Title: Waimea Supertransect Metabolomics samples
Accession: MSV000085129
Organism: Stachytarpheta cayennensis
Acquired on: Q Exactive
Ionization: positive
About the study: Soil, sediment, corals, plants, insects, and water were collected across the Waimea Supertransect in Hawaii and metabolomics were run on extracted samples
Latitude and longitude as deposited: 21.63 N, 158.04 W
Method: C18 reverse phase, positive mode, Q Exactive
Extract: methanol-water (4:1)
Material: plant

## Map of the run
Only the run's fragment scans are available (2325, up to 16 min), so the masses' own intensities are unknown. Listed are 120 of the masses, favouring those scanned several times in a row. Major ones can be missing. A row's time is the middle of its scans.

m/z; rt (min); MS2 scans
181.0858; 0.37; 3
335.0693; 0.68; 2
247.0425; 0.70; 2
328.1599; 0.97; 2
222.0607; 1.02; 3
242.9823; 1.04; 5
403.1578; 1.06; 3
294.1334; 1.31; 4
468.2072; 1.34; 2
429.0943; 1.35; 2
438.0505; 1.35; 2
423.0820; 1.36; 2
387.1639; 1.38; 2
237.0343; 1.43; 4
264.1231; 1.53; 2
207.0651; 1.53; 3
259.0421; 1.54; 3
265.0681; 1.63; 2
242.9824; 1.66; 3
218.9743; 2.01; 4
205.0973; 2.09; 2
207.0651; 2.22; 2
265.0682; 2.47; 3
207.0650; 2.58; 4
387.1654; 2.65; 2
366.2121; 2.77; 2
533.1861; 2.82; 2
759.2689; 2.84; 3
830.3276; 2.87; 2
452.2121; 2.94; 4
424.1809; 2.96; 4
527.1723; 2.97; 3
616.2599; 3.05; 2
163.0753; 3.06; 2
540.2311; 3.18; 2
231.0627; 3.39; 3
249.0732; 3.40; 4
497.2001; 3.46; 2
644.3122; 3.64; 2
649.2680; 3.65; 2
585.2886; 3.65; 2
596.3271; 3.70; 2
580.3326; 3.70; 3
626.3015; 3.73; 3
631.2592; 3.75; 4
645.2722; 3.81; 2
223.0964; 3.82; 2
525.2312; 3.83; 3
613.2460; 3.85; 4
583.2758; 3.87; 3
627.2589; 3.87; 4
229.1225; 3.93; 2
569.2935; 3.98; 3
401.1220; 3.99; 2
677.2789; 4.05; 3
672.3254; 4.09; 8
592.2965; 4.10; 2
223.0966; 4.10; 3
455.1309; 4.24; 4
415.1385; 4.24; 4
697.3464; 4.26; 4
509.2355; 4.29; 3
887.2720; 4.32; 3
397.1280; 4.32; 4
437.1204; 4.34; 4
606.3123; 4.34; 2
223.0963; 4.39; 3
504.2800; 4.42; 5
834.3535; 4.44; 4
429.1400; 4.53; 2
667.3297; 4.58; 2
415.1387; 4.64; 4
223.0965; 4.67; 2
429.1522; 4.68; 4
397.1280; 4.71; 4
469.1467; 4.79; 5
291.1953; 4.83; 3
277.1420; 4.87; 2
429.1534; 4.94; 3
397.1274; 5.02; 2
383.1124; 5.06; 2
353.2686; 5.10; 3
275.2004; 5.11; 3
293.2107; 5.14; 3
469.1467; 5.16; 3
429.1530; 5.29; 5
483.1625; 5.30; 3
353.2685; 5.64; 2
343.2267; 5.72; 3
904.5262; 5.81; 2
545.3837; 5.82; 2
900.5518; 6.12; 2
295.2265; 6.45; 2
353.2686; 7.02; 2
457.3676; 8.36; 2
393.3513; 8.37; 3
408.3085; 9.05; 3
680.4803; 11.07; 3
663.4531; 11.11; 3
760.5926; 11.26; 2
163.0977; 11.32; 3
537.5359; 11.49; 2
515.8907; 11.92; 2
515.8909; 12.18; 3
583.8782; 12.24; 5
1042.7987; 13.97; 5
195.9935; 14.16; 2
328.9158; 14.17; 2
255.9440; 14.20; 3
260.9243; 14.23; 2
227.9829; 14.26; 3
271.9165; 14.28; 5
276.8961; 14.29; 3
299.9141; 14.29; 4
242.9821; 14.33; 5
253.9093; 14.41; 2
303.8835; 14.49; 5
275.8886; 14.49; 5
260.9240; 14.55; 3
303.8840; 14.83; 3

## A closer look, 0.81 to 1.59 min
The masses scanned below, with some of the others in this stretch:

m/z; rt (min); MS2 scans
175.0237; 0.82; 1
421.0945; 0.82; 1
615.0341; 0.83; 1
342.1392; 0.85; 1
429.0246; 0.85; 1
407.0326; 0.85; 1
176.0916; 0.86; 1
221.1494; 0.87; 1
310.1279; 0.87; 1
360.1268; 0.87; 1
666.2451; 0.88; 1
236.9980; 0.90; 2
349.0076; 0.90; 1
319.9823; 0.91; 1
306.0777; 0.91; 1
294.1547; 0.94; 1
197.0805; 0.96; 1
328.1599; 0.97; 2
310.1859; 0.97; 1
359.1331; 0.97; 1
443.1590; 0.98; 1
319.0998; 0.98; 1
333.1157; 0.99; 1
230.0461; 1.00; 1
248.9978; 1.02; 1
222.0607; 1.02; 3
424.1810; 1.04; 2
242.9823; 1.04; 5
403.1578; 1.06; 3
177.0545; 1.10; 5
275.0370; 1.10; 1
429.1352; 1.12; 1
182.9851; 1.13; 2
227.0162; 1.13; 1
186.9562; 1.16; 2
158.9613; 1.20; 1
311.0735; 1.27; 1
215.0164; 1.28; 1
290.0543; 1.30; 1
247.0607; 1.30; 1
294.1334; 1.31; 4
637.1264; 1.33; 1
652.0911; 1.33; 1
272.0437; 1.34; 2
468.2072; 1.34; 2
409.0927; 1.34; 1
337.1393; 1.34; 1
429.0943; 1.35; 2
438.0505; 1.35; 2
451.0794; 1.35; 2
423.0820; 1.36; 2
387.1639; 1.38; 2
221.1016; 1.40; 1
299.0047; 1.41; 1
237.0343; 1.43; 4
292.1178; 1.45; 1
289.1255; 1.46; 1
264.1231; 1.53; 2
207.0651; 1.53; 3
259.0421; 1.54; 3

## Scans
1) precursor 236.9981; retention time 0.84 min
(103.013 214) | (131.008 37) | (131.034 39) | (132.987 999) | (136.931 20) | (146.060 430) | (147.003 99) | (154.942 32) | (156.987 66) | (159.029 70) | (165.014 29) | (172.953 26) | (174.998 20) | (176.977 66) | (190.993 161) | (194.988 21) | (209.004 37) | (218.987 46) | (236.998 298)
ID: Likely inorganic or metal-containing ion. A better scan would help confirm this.

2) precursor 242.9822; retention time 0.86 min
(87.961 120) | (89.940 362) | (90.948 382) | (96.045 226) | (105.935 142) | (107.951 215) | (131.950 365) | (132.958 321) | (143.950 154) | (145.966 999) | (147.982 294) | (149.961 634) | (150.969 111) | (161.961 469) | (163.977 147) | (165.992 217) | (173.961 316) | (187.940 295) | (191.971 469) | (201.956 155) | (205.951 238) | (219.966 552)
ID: Likely inorganic or metal-containing ion.

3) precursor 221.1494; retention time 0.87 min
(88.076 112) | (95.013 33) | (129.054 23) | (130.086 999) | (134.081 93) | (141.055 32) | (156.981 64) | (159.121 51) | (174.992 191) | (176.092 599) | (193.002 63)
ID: C9H21N2O4+; most likely C9H17NO4 as [M+NH4]+. No structure assigned. Likely class: Carboxylic acids and derivatives.
Assigned peaks: 88.076: C4H10NO+; 130.086: C6H12NO2+ (C3H9NO2 lost); 134.081: C5H12NO3+ (C4H9NO lost); 176.092: C7H14NO4+ (C2H7N lost)

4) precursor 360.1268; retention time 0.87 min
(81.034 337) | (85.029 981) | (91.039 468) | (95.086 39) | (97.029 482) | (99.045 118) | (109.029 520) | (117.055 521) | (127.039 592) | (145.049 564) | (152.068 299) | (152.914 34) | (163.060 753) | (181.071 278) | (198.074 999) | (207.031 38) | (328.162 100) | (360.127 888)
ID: Precursor loses C6H10O5 to 198.074. By mass alone: 163.060 C6H11O5+, 145.049 C6H9O4+, 127.039 C6H7O3+, 117.055 C5H9O3+, 109.029 C6H5O2+, 99.045 C5H7O2+, 97.029 C5H5O2+, 91.039 C3H7O3+, 85.029 C4H5O2+. Possible markers: 163.060 (hexose oxonium). Candidate ion formulas, none certain: C13H23NNaO9+, score 0.18.

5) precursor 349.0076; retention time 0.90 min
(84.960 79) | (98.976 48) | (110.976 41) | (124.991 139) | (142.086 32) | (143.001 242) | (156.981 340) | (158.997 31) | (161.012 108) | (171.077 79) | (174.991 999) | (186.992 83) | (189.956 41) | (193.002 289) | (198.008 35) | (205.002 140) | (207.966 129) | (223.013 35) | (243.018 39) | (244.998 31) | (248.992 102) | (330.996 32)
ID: Likely metal adduct ion.

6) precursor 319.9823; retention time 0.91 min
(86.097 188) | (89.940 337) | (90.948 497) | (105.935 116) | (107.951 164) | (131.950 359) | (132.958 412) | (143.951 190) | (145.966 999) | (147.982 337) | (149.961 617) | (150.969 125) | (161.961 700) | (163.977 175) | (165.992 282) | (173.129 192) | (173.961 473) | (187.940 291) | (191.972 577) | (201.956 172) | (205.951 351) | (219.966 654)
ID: Likely inorganic or metal-containing ion.

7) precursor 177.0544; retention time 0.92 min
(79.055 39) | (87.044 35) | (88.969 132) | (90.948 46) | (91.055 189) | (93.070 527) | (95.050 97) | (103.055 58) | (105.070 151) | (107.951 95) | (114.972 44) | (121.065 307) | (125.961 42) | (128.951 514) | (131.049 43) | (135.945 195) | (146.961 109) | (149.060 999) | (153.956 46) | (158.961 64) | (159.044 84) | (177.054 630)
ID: Ion formula probably C10H9O3+.
Assigned peaks: 91.055: C7H7+ (C3H2O3 lost); 93.070: C7H9+ (C3O3 lost); 95.050: C6H7O+ (C4H2O2 lost); 103.055: C8H7+ (C2H2O3 lost); 105.070: C8H9+ (C2O3 lost); 121.065: C8H9O+ (C2O2 lost); 131.049: C9H7O+ (CH2O2 lost); 149.060: C9H9O2+ (CO lost); 159.044: C10H7O2+ (H2O lost); 177.054: precursor

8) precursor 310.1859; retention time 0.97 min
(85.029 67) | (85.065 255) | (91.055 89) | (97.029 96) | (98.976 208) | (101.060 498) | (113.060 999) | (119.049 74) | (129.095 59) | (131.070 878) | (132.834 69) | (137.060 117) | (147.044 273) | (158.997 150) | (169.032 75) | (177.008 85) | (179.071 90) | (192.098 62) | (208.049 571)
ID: By mass alone: 131.070 C6H11O3+, 101.060 C5H9O2+, 97.029 C5H5O2+, 91.055 C7H7+, 85.065 C5H9O+.

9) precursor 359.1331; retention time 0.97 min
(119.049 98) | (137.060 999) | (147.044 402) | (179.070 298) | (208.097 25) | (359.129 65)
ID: C16H23O9+; most likely C16H22O9 as [M+H]+. No structure assigned.
Assigned peaks: 119.049: C8H7O+; 137.060: C8H9O2+; 147.044: C9H7O2+; 179.070: C10H11O3+

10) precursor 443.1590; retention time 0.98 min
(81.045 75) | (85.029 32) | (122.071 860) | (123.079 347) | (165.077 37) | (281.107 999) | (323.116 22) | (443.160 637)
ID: Ion formula probably C18H27N4O7S+.
Structure candidates for C18H26N4O7S [M+H]+, most likely first: Cc1ncc(Cn2c(C)c(CCOC3OC(CO)C(O)C(O)C3O)sc2=O)c(N)n1 (in silico): 17%; other: 83%
Assigned peaks: 81.045: C4H5N2+; 122.071: C6H8N3+; 123.079: C6H9N3+•; 281.107: C12H17N4O2S+; 443.160: precursor

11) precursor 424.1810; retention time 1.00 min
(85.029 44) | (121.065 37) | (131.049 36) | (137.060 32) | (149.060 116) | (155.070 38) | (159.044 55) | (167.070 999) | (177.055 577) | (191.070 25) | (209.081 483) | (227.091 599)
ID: C17H30NO11+; most likely C17H26O11 as [M+NH4]+. No structure assigned.
Structure candidates for C17H26O11 [M+NH4]+, most likely first: COc1cc(C(O)C(O)CO)cc(OC)c1OC1OC(CO)C(O)C(O)C1O: 15%; COc1cc(C(O)C(CO)OC2OC(CO)C(O)C(O)C2O)cc(OC)c1O: 13%; COc1cc(C(OC2OC(CO)C(O)C(O)C2O)C(O)CO)cc(OC)c1O: 12%; COc1cc(C(O)C(O)COC2OC(CO)C(O)C(O)C2O)cc(OC)c1O: 3%; other: 57%
Assigned peaks: 85.029: C4H5O2+; 149.060: C9H9O2+; 159.044: C10H7O2+; 167.070: C9H11O3+; 177.055: C10H9O3+; 209.081: C11H13O4+; 227.091: C11H15O5+

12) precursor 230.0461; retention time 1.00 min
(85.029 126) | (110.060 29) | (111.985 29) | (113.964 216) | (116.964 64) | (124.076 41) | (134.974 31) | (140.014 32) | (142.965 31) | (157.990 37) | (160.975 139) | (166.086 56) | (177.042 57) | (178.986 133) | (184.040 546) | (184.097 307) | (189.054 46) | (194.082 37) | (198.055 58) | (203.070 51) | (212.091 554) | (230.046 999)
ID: Likely iron adduct ion: FeC6H14N4O2+.

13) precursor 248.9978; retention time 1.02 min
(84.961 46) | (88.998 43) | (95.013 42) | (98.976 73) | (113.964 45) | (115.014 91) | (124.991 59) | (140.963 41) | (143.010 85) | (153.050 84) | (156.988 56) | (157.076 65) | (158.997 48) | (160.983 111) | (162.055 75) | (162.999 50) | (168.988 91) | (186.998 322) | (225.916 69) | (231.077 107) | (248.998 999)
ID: Likely inorganic or metal-containing ion. A better scan would help confirm this.

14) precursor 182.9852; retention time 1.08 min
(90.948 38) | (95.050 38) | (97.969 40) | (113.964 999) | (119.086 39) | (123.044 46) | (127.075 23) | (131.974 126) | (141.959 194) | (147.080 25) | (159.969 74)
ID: Likely inorganic or metal-containing ion.

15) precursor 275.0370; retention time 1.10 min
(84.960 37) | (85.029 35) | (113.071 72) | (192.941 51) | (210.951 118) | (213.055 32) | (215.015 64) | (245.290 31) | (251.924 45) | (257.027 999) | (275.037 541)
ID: C8H12NaO9+; most likely C8H12O9 as [M+Na]+. No structure assigned.
Assigned peaks: 257.027: C8H10NaO8+ (H2O lost); 275.037: precursor

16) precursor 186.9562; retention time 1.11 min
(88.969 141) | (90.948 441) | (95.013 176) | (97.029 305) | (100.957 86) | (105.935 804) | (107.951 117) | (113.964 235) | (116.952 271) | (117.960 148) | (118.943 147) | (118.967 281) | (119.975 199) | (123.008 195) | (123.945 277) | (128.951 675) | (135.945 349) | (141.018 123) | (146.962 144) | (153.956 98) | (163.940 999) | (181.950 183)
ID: Likely inorganic or metal-containing ion.

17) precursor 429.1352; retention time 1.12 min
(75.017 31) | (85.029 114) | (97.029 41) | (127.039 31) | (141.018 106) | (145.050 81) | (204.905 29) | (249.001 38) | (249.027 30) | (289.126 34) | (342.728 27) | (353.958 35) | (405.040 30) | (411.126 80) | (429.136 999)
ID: Elutes with scan 11, and the two masses fit one molecule, C17H26O11, as [M+NH4]+ there and [M+Na]+ here. That would make the ion C17H26NaO11+.
Assigned peaks: 85.029: C4H5O2+; 97.029: C5H5O2+; 127.039: C6H7O3+; 141.018: C6H5O4+; 145.050: C6H9O4+; 289.126: C11H22NaO7+; 411.126: C17H24NaO10+ (H2O lost); 429.136: precursor

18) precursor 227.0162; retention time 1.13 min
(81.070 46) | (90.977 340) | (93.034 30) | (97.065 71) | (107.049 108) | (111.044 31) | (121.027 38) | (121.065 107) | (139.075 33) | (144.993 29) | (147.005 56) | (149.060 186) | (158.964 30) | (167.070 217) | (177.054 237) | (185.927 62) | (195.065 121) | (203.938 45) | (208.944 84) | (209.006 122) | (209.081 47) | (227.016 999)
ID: Ion formula probably C7H8NaO7+.

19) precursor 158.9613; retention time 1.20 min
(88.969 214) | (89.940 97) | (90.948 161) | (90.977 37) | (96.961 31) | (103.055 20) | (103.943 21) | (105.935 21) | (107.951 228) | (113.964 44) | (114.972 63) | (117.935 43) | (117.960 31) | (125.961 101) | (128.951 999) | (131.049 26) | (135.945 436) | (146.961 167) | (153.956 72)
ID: Likely salt cluster ion.

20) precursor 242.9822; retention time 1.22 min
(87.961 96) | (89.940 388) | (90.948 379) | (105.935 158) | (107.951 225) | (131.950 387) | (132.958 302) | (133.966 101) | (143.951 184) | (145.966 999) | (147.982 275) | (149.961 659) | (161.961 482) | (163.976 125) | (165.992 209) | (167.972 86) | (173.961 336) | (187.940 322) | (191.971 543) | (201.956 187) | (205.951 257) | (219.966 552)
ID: Likely inorganic or metal-containing ion.

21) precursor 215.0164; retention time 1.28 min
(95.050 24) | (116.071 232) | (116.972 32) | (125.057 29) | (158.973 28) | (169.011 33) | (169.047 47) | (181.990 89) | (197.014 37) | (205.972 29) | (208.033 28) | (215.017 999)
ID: Composition C6H8NaO7+; not identified further. A better scan would help confirm this.

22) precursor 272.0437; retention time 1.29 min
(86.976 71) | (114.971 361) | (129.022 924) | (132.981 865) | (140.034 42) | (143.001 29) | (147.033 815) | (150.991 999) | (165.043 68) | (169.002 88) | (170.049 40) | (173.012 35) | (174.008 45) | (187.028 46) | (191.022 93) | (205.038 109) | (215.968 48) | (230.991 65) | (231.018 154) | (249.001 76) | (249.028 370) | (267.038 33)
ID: Likely calcium adduct ion: CaC9H14NO6+.

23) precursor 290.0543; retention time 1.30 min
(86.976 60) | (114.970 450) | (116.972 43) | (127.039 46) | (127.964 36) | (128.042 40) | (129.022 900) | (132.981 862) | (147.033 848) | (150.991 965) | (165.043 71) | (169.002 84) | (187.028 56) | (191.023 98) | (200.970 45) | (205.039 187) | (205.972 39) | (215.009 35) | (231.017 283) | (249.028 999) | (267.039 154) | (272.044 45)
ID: Likely calcium adduct ion: CaC9H16NO7+.

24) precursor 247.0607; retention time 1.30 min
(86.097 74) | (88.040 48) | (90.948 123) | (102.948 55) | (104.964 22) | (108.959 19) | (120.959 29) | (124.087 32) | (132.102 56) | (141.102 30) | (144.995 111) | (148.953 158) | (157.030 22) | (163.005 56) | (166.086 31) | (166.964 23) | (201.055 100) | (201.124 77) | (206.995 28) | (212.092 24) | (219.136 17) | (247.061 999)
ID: Precursor loses CH2O2 to 201.055. By mass alone: 124.087 C6H10N3+, 88.040 C3H6NO2+, 86.097 C5H12N+. Possible markers: 86.097 (leucine or isoleucine immonium).

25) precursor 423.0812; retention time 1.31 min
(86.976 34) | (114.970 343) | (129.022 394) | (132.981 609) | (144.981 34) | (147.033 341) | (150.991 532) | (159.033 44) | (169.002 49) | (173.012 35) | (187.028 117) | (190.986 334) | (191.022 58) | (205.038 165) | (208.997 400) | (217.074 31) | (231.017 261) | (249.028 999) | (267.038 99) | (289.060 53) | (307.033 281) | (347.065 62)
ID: Likely calcium adduct ion: CaC14H23O12+.

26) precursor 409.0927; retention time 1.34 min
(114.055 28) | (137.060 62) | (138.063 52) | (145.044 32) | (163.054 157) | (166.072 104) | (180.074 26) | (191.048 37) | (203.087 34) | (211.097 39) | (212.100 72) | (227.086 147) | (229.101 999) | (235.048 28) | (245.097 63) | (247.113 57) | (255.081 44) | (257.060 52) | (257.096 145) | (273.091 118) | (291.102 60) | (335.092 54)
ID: By mass alone: 166.072 C6H8N5O+, 137.060 C8H9O2+.

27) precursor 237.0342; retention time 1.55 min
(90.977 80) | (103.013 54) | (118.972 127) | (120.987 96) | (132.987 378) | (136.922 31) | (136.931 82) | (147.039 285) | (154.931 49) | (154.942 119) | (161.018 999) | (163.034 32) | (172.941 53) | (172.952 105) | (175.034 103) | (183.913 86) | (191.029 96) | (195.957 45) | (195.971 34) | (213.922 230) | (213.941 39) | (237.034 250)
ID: Likely inorganic or metal-containing ion.

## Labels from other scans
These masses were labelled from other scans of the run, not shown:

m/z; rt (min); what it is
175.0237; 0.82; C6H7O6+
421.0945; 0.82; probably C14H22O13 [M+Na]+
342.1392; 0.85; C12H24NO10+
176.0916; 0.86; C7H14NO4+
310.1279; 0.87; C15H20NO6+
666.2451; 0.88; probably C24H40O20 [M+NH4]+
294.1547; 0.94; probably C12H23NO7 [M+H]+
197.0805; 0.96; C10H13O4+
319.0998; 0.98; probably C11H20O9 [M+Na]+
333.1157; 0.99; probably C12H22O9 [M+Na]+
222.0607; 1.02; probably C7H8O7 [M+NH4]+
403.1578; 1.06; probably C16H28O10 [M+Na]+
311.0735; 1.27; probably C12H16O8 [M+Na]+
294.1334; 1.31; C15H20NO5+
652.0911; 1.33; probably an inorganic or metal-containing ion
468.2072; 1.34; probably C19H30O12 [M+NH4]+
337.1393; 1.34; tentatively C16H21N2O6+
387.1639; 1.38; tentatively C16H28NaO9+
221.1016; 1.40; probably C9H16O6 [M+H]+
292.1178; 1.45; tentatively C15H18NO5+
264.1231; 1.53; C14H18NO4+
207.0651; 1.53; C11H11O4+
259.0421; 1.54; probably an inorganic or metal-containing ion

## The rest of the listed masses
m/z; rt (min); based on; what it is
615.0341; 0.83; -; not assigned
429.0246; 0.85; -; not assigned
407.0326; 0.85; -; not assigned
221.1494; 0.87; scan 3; probably C9H17NO4 [M+NH4]+
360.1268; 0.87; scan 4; not assigned
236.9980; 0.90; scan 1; probably an inorganic or metal-containing ion
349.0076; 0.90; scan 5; probably a metal adduct ion
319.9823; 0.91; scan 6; probably an inorganic or metal-containing ion
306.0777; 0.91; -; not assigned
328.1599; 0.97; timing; probably [M+NH4]+ of the molecule that gives 333.1157 (C12H22O9)
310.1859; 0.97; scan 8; not assigned
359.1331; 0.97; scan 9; probably C16H22O9 [M+H]+
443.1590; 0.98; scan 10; tentatively C18H27N4O7S+
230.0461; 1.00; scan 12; probably an iron adduct ion
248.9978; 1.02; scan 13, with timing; probably [M+2Na-H]+ of the molecule that gives 222.0607 (C7H8O7)
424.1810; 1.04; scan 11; probably C17H26O11 [M+NH4]+
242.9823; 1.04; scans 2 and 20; probably an inorganic or metal-containing ion
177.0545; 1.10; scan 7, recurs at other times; tentatively C10H9O3+ (perhaps background, or a peak's tail)
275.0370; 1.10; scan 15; probably C8H12O9 [M+Na]+
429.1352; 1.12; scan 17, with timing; probably [M+Na]+ of the molecule that gives 424.1810 (C17H26O11)
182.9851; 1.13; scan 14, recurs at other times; probably an inorganic or metal-containing ion (perhaps background, or a peak's tail)
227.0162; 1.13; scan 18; tentatively C7H8NaO7+
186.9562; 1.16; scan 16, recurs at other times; probably an inorganic or metal-containing ion (perhaps background, or a peak's tail)
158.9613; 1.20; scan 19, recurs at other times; probably a salt cluster ion (perhaps background, or a peak's tail)
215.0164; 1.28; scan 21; probably C6H8NaO7+
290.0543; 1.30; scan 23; probably a calcium adduct ion
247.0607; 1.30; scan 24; not assigned
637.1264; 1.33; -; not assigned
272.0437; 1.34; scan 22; probably a calcium adduct ion
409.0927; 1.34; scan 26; not assigned
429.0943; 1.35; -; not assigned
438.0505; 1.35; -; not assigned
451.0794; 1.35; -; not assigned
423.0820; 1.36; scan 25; probably a calcium adduct ion
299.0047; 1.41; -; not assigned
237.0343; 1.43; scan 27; probably an inorganic or metal-containing ion
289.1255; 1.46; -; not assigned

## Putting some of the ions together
- At 0.99 min, 2 masses probably come from one molecule, C12H22O9: 333.1157 [M+Na]+ and 328.1599 [M+NH4]+.
- At 1.02 min, 2 masses probably come from one molecule, C7H8O7: 222.0607 [M+NH4]+ and 248.9978 [M+2Na-H]+.
- At 1.04 min, 2 masses probably come from one molecule, C17H26O11: 424.1810 [M+NH4]+ and 429.1352 [M+Na]+.